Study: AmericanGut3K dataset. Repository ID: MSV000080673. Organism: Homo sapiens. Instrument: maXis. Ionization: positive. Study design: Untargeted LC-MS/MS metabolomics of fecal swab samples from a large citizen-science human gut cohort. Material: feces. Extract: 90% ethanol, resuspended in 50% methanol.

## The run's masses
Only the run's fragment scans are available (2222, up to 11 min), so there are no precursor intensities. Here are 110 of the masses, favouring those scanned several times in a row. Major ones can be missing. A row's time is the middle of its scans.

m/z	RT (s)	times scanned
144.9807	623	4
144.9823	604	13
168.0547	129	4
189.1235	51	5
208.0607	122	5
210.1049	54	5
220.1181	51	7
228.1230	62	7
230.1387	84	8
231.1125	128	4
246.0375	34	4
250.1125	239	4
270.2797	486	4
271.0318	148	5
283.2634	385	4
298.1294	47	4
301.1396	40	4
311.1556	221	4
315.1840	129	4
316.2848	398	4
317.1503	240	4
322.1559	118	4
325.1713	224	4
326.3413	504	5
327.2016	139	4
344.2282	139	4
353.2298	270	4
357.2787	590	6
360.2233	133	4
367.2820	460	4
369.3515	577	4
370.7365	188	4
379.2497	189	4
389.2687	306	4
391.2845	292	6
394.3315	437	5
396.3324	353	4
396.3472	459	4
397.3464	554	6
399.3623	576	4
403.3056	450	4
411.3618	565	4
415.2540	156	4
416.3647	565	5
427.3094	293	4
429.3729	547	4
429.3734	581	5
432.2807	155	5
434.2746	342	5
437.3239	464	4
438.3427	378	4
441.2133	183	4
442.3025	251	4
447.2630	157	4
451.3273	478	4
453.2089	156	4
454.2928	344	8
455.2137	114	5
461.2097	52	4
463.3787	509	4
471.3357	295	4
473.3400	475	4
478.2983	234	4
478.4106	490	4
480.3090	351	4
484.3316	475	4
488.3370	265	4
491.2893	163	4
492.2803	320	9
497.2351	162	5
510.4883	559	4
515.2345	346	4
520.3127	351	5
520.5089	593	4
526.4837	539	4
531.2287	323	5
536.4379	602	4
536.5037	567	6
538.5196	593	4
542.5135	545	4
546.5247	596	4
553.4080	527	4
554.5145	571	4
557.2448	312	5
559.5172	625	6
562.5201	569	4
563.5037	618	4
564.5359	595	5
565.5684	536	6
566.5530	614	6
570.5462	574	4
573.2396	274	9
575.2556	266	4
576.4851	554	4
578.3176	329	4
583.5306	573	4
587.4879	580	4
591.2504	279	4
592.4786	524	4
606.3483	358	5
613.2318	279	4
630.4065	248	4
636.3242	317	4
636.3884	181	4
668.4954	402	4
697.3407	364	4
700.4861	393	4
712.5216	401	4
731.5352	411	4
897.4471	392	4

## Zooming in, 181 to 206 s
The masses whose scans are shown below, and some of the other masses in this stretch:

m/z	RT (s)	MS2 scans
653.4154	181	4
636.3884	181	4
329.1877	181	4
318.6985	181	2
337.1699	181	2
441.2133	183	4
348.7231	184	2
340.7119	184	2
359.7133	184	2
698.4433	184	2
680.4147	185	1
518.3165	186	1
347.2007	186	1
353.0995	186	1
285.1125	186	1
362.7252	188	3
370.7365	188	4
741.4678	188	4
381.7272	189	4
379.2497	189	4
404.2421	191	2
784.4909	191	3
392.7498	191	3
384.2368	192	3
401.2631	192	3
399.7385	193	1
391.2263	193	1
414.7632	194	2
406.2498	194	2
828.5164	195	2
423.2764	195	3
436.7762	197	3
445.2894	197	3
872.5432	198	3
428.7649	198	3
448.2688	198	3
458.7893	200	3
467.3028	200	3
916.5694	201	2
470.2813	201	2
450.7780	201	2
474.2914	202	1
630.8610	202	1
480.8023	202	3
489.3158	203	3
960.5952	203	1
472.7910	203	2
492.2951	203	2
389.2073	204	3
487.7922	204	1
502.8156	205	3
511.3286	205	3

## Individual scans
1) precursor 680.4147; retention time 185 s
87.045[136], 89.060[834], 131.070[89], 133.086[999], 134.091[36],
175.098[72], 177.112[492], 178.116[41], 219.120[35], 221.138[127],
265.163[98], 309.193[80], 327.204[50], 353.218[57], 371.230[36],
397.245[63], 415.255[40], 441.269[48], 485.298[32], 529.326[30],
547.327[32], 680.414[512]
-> Tentatively HO-PEG15-OH, OCCOCCOCCOCCOCCOCCOCCOCCOCCOCCOCCOCCOCCOCCOCCO (C30H62O16, [M+H]+). What was isolated is the M+1 isotope of that ion. Estimated probability 0.70.

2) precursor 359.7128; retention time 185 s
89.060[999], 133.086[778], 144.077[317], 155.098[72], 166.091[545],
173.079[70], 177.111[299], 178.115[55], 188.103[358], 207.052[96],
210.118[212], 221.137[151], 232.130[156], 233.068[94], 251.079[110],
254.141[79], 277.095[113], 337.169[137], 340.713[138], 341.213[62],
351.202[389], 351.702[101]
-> Small ions: 144.077 C5H10N3O2+, 89.060 C4H9O2+. Commonly read as 89.060 (polyethylene glycol unit), though other structures fit. Formula: undetermined. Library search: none.

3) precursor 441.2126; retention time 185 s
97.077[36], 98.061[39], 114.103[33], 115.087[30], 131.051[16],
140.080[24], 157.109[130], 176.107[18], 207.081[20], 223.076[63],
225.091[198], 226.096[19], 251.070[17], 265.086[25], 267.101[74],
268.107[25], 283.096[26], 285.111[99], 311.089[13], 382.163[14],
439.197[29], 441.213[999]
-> C23H29N4O5+; most likely C23H28N4O5 as [M+H]+. No structure assigned. A better scan would help confirm this. Estimated probability 0.71.
Assigned peaks: 441.213: C23H29N4O5+ (precursor); 285.111: C17H17O4+; 283.096: C17H15O4+; 267.101: C17H15O3+; 265.086: C17H13O3+; 251.070: C16H11O3+; 225.091: C15H13O2+; 223.076: C15H11O2+; 207.081: C15H11O+; 176.107: C11H14NO+; 157.109: C6H13N4O+; 115.087: C5H11N2O+; 114.103: C5H12N3+; 98.061: C5H8NO+; 97.077: C5H9N2+

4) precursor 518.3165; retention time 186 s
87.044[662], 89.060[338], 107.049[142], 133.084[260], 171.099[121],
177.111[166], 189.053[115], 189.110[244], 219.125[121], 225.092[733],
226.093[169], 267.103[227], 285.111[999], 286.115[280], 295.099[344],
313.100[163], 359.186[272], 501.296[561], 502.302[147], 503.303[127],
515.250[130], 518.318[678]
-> Tentative composition C22H48NO12+. A better scan would help confirm this.

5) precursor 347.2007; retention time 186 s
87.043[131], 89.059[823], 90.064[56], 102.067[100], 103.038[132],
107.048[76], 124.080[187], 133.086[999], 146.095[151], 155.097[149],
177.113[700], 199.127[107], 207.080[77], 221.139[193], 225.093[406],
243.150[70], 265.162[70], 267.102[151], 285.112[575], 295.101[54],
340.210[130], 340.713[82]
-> Small ions: 89.059 C4H9O2+, 87.043 C4H7O2+. Commonly read as 89.059 (polyethylene glycol unit), though other structures fit. Formula: undetermined. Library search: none.

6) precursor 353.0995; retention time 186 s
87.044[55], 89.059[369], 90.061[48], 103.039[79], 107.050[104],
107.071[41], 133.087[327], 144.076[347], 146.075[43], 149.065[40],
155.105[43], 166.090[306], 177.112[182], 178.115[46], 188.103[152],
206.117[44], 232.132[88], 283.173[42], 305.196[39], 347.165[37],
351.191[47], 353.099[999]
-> Ion formula C18H18NaO6+; adduct and structure open. Another ion of the same compound would help confirm this.

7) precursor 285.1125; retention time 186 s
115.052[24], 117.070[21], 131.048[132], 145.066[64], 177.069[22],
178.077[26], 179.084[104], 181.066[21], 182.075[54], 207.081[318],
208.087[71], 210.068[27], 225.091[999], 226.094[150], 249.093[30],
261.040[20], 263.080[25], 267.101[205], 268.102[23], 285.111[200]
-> Ion formula C17H17O4+; adduct and structure open. A better scan would help confirm this. Estimated probability 0.94.
Assigned peaks: 285.111: C17H17O4+ (precursor); 267.101: C17H15O3+; 225.091: C15H13O2+; 207.081: C15H11O+; 179.084: C14H11+

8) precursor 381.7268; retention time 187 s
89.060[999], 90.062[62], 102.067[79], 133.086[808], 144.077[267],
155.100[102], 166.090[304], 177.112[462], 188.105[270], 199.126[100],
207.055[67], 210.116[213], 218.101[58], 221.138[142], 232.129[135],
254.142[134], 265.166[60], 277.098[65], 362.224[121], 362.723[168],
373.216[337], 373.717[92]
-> Small ions: 144.077 C5H10N3O2+, 89.060 C4H9O2+. Commonly read as 89.060 (polyethylene glycol unit), though other structures fit. Formula: undetermined. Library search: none.

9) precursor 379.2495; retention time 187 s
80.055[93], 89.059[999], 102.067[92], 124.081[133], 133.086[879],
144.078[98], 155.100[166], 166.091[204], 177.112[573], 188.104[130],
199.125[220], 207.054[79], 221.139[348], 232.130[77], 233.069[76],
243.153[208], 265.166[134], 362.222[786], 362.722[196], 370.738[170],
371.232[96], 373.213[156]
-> Tentative composition C22H35O5+. A better scan would help confirm this. Estimated probability 0.70.

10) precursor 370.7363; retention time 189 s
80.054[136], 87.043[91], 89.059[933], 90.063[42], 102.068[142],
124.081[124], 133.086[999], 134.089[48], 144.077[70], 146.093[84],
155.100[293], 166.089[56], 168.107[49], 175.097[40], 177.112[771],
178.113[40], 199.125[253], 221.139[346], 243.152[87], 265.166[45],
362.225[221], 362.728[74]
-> Small ions: 144.077 C5H10N3O2+, 89.059 C4H9O2+, 87.043 C4H7O2+. Commonly read as 89.059 (polyethylene glycol unit), though other structures fit. Formula: undetermined. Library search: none.

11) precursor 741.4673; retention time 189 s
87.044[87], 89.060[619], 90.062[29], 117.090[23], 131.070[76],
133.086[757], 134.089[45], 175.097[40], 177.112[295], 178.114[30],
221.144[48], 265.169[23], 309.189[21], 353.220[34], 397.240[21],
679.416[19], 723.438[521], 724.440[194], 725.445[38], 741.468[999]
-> Small ions: 131.070 C6H11O3+, 89.060 C4H9O2+, 87.044 C4H7O2+. Commonly read as 89.060 (polyethylene glycol unit), though other structures fit. Formula: undetermined. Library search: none.

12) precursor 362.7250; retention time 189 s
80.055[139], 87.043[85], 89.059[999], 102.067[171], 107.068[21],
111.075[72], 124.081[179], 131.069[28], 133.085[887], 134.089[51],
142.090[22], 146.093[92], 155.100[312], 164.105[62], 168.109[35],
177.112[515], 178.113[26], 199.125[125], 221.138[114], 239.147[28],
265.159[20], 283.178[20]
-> Small ions: 146.093 C5H12N3O2+, 89.059 C4H9O2+, 87.043 C4H7O2+. Commonly read as 89.059 (polyethylene glycol unit), though other structures fit. Formula: undetermined. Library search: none.

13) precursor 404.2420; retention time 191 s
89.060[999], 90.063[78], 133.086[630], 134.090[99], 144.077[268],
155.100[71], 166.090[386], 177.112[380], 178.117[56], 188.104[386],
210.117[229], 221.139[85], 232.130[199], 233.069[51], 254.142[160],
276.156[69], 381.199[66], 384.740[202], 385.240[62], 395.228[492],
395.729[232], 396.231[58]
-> Small ions: 144.077 C5H10N3O2+, 89.060 C4H9O2+. Commonly read as 89.060 (polyethylene glycol unit), though other structures fit. Formula: undetermined. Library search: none.

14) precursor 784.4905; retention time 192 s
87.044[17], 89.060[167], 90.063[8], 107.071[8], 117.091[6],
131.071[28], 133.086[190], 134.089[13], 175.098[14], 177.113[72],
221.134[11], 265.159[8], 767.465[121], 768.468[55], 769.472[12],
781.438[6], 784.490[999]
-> Likely HO-PEG17-OH, OCCOCCOCCOCCOCCOCCOCCOCCOCCOCCOCCOCCOCCOCCOCCOCCOCCO (C34H70O18, [M+NH4]+). Estimated probability 0.81.
Chance of each structure for C34H70O18 [M+NH4]+: HO-PEG17-OH, OCCOCCOCCOCCOCCOCCOCCOCCOCCOCCOCCOCCOCCOCCOCCOCCOCCO, p=81%; other, p=19%
Assigned peaks: 784.490: C34H74NO18+ (precursor); 767.465: C34H71O18+; 265.159: C19H21O+; 177.113: C8H17O4+ (*CCOCCOCCOCCO); 131.071: C6H11O3+; 89.060: C4H9O2+ (*CCOCCO); 87.044: C4H7O2+

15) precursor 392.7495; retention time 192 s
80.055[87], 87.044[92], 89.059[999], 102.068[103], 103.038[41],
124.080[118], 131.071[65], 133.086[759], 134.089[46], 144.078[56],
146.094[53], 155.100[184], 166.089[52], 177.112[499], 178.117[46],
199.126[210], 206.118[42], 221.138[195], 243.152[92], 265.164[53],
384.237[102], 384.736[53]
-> Small ions: 89.059 C4H9O2+, 87.044 C4H7O2+. Commonly read as 89.059 (polyethylene glycol unit), though other structures fit. Formula: undetermined. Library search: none.

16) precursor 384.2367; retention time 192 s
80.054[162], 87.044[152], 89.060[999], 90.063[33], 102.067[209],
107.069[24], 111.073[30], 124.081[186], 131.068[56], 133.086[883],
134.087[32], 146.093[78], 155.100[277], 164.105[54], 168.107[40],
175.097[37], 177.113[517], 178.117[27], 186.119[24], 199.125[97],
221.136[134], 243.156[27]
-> Tentative composition C20H34NO6+. A better scan would help confirm this. Estimated probability 0.81.
Assigned peaks: 177.113: C8H17O4+; 89.060: C4H9O2+; 87.044: C4H7O2+

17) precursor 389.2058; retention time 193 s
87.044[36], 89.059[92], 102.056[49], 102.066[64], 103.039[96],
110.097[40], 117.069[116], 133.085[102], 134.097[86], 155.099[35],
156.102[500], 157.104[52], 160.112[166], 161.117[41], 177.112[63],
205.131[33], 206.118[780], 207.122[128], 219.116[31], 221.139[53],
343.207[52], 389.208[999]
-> Tentatively CC(NC(CCc1ccccc1)C(=O)O)C(=O)N1C(C(=O)O)CC2CCCC21 or a related isomer (C21H28N2O5, [M+H]+). Estimated probability 0.69.
Assigned peaks: 389.208: C21H29N2O5+ (precursor); 206.118: C12H16NO2+; 160.112: C11H14N+; 156.102: C8H14NO2+; 134.097: C9H12N+; 117.069: C9H9+; 110.097: C7H12N+; 103.039: C4H7O3+; 102.056: C4H8NO2+; 87.044: C4H7O2+

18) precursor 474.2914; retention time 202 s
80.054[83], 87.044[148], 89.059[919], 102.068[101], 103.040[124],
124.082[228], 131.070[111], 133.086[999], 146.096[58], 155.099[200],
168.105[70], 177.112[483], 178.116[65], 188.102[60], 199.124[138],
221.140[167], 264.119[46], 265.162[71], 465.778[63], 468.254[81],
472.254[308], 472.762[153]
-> Tentative composition C20H44NO11+. Estimated probability 0.50.
Assigned peaks: 221.140: C13H19NO2+•; 177.112: C8H17O4+; 131.070: C6H11O3+; 103.040: C4H7O3+; 89.059: C4H9O2+; 87.044: C4H7O2+

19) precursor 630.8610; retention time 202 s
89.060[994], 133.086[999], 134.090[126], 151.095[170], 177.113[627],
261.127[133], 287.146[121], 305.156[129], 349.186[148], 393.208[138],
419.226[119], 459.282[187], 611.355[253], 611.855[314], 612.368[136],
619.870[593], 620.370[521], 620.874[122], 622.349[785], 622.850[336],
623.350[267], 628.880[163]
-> Formula: undetermined. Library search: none.

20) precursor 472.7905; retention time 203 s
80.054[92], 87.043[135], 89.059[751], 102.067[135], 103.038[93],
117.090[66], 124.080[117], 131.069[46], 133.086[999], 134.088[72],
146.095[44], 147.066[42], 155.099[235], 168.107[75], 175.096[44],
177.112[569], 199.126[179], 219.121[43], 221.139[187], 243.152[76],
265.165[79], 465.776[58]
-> Small ions: 89.059 C4H9O2+. Commonly read as 89.059 (polyethylene glycol unit), though other structures fit. Formula: undetermined. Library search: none.

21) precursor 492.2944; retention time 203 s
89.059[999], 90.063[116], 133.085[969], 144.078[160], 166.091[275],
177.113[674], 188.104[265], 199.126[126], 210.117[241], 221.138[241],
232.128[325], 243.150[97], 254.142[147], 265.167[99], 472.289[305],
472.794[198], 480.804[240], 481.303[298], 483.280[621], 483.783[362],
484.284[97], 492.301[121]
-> Small ions: 89.059 C4H9O2+. Commonly read as 89.059 (polyethylene glycol unit), though other structures fit. Formula: undetermined. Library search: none.

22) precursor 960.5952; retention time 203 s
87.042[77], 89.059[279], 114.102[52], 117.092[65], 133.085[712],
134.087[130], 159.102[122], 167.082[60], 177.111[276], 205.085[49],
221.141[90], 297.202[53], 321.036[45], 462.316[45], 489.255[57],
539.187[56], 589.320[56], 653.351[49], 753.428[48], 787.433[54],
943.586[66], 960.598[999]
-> Tentatively OCCOCCOCCOCCOCCOCCOCCOCCOCCOCCOCCOCCOCCOCCOCCOCCOCCOCCOCCOCCOCCO (C42H86O22, [M+NH4]+). A better scan would help confirm this. Estimated probability 0.66.
Chance of each structure for C42H86O22 [M+NH4]+: OCCOCCOCCOCCOCCOCCOCCOCCOCCOCCOCCOCCOCCOCCOCCOCCOCCOCCOCCOCCOCCO, p=66%; other, p=34%
Assigned peaks: 960.598: C42H90NO22+ (precursor); 489.255: C20H41O13+; 462.316: C34H40N+; 221.141: C13H19NO2+•; 205.085: C12H13O3+; 159.102: C8H15O3+; 89.059: C4H9O2+

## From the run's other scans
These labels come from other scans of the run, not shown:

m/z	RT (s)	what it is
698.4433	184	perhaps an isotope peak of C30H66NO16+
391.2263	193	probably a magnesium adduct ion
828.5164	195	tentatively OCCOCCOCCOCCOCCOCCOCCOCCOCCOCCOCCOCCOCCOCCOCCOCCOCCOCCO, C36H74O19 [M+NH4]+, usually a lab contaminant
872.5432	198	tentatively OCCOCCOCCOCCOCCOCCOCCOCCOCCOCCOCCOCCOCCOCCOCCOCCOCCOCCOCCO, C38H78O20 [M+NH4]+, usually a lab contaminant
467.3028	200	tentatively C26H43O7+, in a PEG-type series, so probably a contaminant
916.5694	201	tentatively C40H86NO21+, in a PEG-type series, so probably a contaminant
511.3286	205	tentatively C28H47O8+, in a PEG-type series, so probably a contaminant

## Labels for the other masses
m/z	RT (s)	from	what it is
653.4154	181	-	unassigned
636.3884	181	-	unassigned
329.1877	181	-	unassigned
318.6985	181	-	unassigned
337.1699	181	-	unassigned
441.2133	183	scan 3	probably C23H28N4O5 [M+H]+
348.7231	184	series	likely a PEG-type polymer or detergent, in a series 44.026 Da apart in neutral mass
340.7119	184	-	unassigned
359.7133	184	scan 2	unassigned
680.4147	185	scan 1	perhaps an isotope peak of C30H63O16+
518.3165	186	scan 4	tentatively C22H48NO12+
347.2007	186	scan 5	unassigned
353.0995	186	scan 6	probably C18H18NaO6+
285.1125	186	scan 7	probably C17H17O4+
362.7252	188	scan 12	unassigned
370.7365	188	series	likely a PEG-type polymer or detergent, in a series 44.026 Da apart in neutral mass
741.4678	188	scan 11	unassigned
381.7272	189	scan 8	unassigned
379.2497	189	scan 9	tentatively C22H35O5+, in a PEG-type series, so probably a contaminant
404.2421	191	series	likely a PEG-type polymer or detergent, in a series 44.026 Da apart in neutral mass
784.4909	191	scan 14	likely HO-PEG17-OH, C34H70O18 [M+NH4]+, usually a lab contaminant
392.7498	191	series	likely a PEG-type polymer or detergent, in a series 44.026 Da apart in neutral mass
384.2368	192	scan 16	tentatively C20H34NO6+
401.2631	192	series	likely a PEG-type polymer or detergent, in a series 44.026 Da apart in neutral mass
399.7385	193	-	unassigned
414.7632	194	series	likely a PEG-type polymer or detergent, in a series 44.026 Da apart in neutral mass
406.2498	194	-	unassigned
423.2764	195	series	likely a PEG-type polymer or detergent, in a series 44.026 Da apart in neutral mass
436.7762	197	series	likely a PEG-type polymer or detergent, in a series 44.026 Da apart in neutral mass
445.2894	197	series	likely a PEG-type polymer or detergent, in a series 44.026 Da apart in neutral mass
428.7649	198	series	likely a PEG-type polymer or detergent, in a series 44.026 Da apart in neutral mass
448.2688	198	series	likely a PEG-type polymer or detergent, in a series 44.026 Da apart in neutral mass
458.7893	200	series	likely a PEG-type polymer or detergent, in a series 44.026 Da apart in neutral mass
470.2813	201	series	likely a PEG-type polymer or detergent, in a series 44.026 Da apart in neutral mass
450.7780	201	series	likely a PEG-type polymer or detergent, in a series 44.026 Da apart in neutral mass
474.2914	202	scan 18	tentatively C20H44NO11+
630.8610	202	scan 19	unassigned
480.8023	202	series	likely a PEG-type polymer or detergent, in a series 44.026 Da apart in neutral mass
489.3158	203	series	likely a PEG-type polymer or detergent, in a series 44.026 Da apart in neutral mass
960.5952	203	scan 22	tentatively OCCOCCOCCOCCOCCOCCOCCOCCOCCOCCOCCOCCOCCOCCOCCOCCOCCOCCOCCOCCOCCO, C42H86O22 [M+NH4]+, usually a lab contaminant
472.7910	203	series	likely a PEG-type polymer or detergent, in a series 44.026 Da apart in neutral mass
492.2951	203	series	likely a PEG-type polymer or detergent, in a series 44.026 Da apart in neutral mass
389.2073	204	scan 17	tentatively CC(NC(CCc1ccccc1)C(=O)O)C(=O)N1C(C(=O)O)CC2CCCC21 or an isomer, C21H28N2O5 [M+H]+, often an added standard
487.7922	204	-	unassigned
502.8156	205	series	likely a PEG-type polymer or detergent, in a series 44.026 Da apart in neutral mass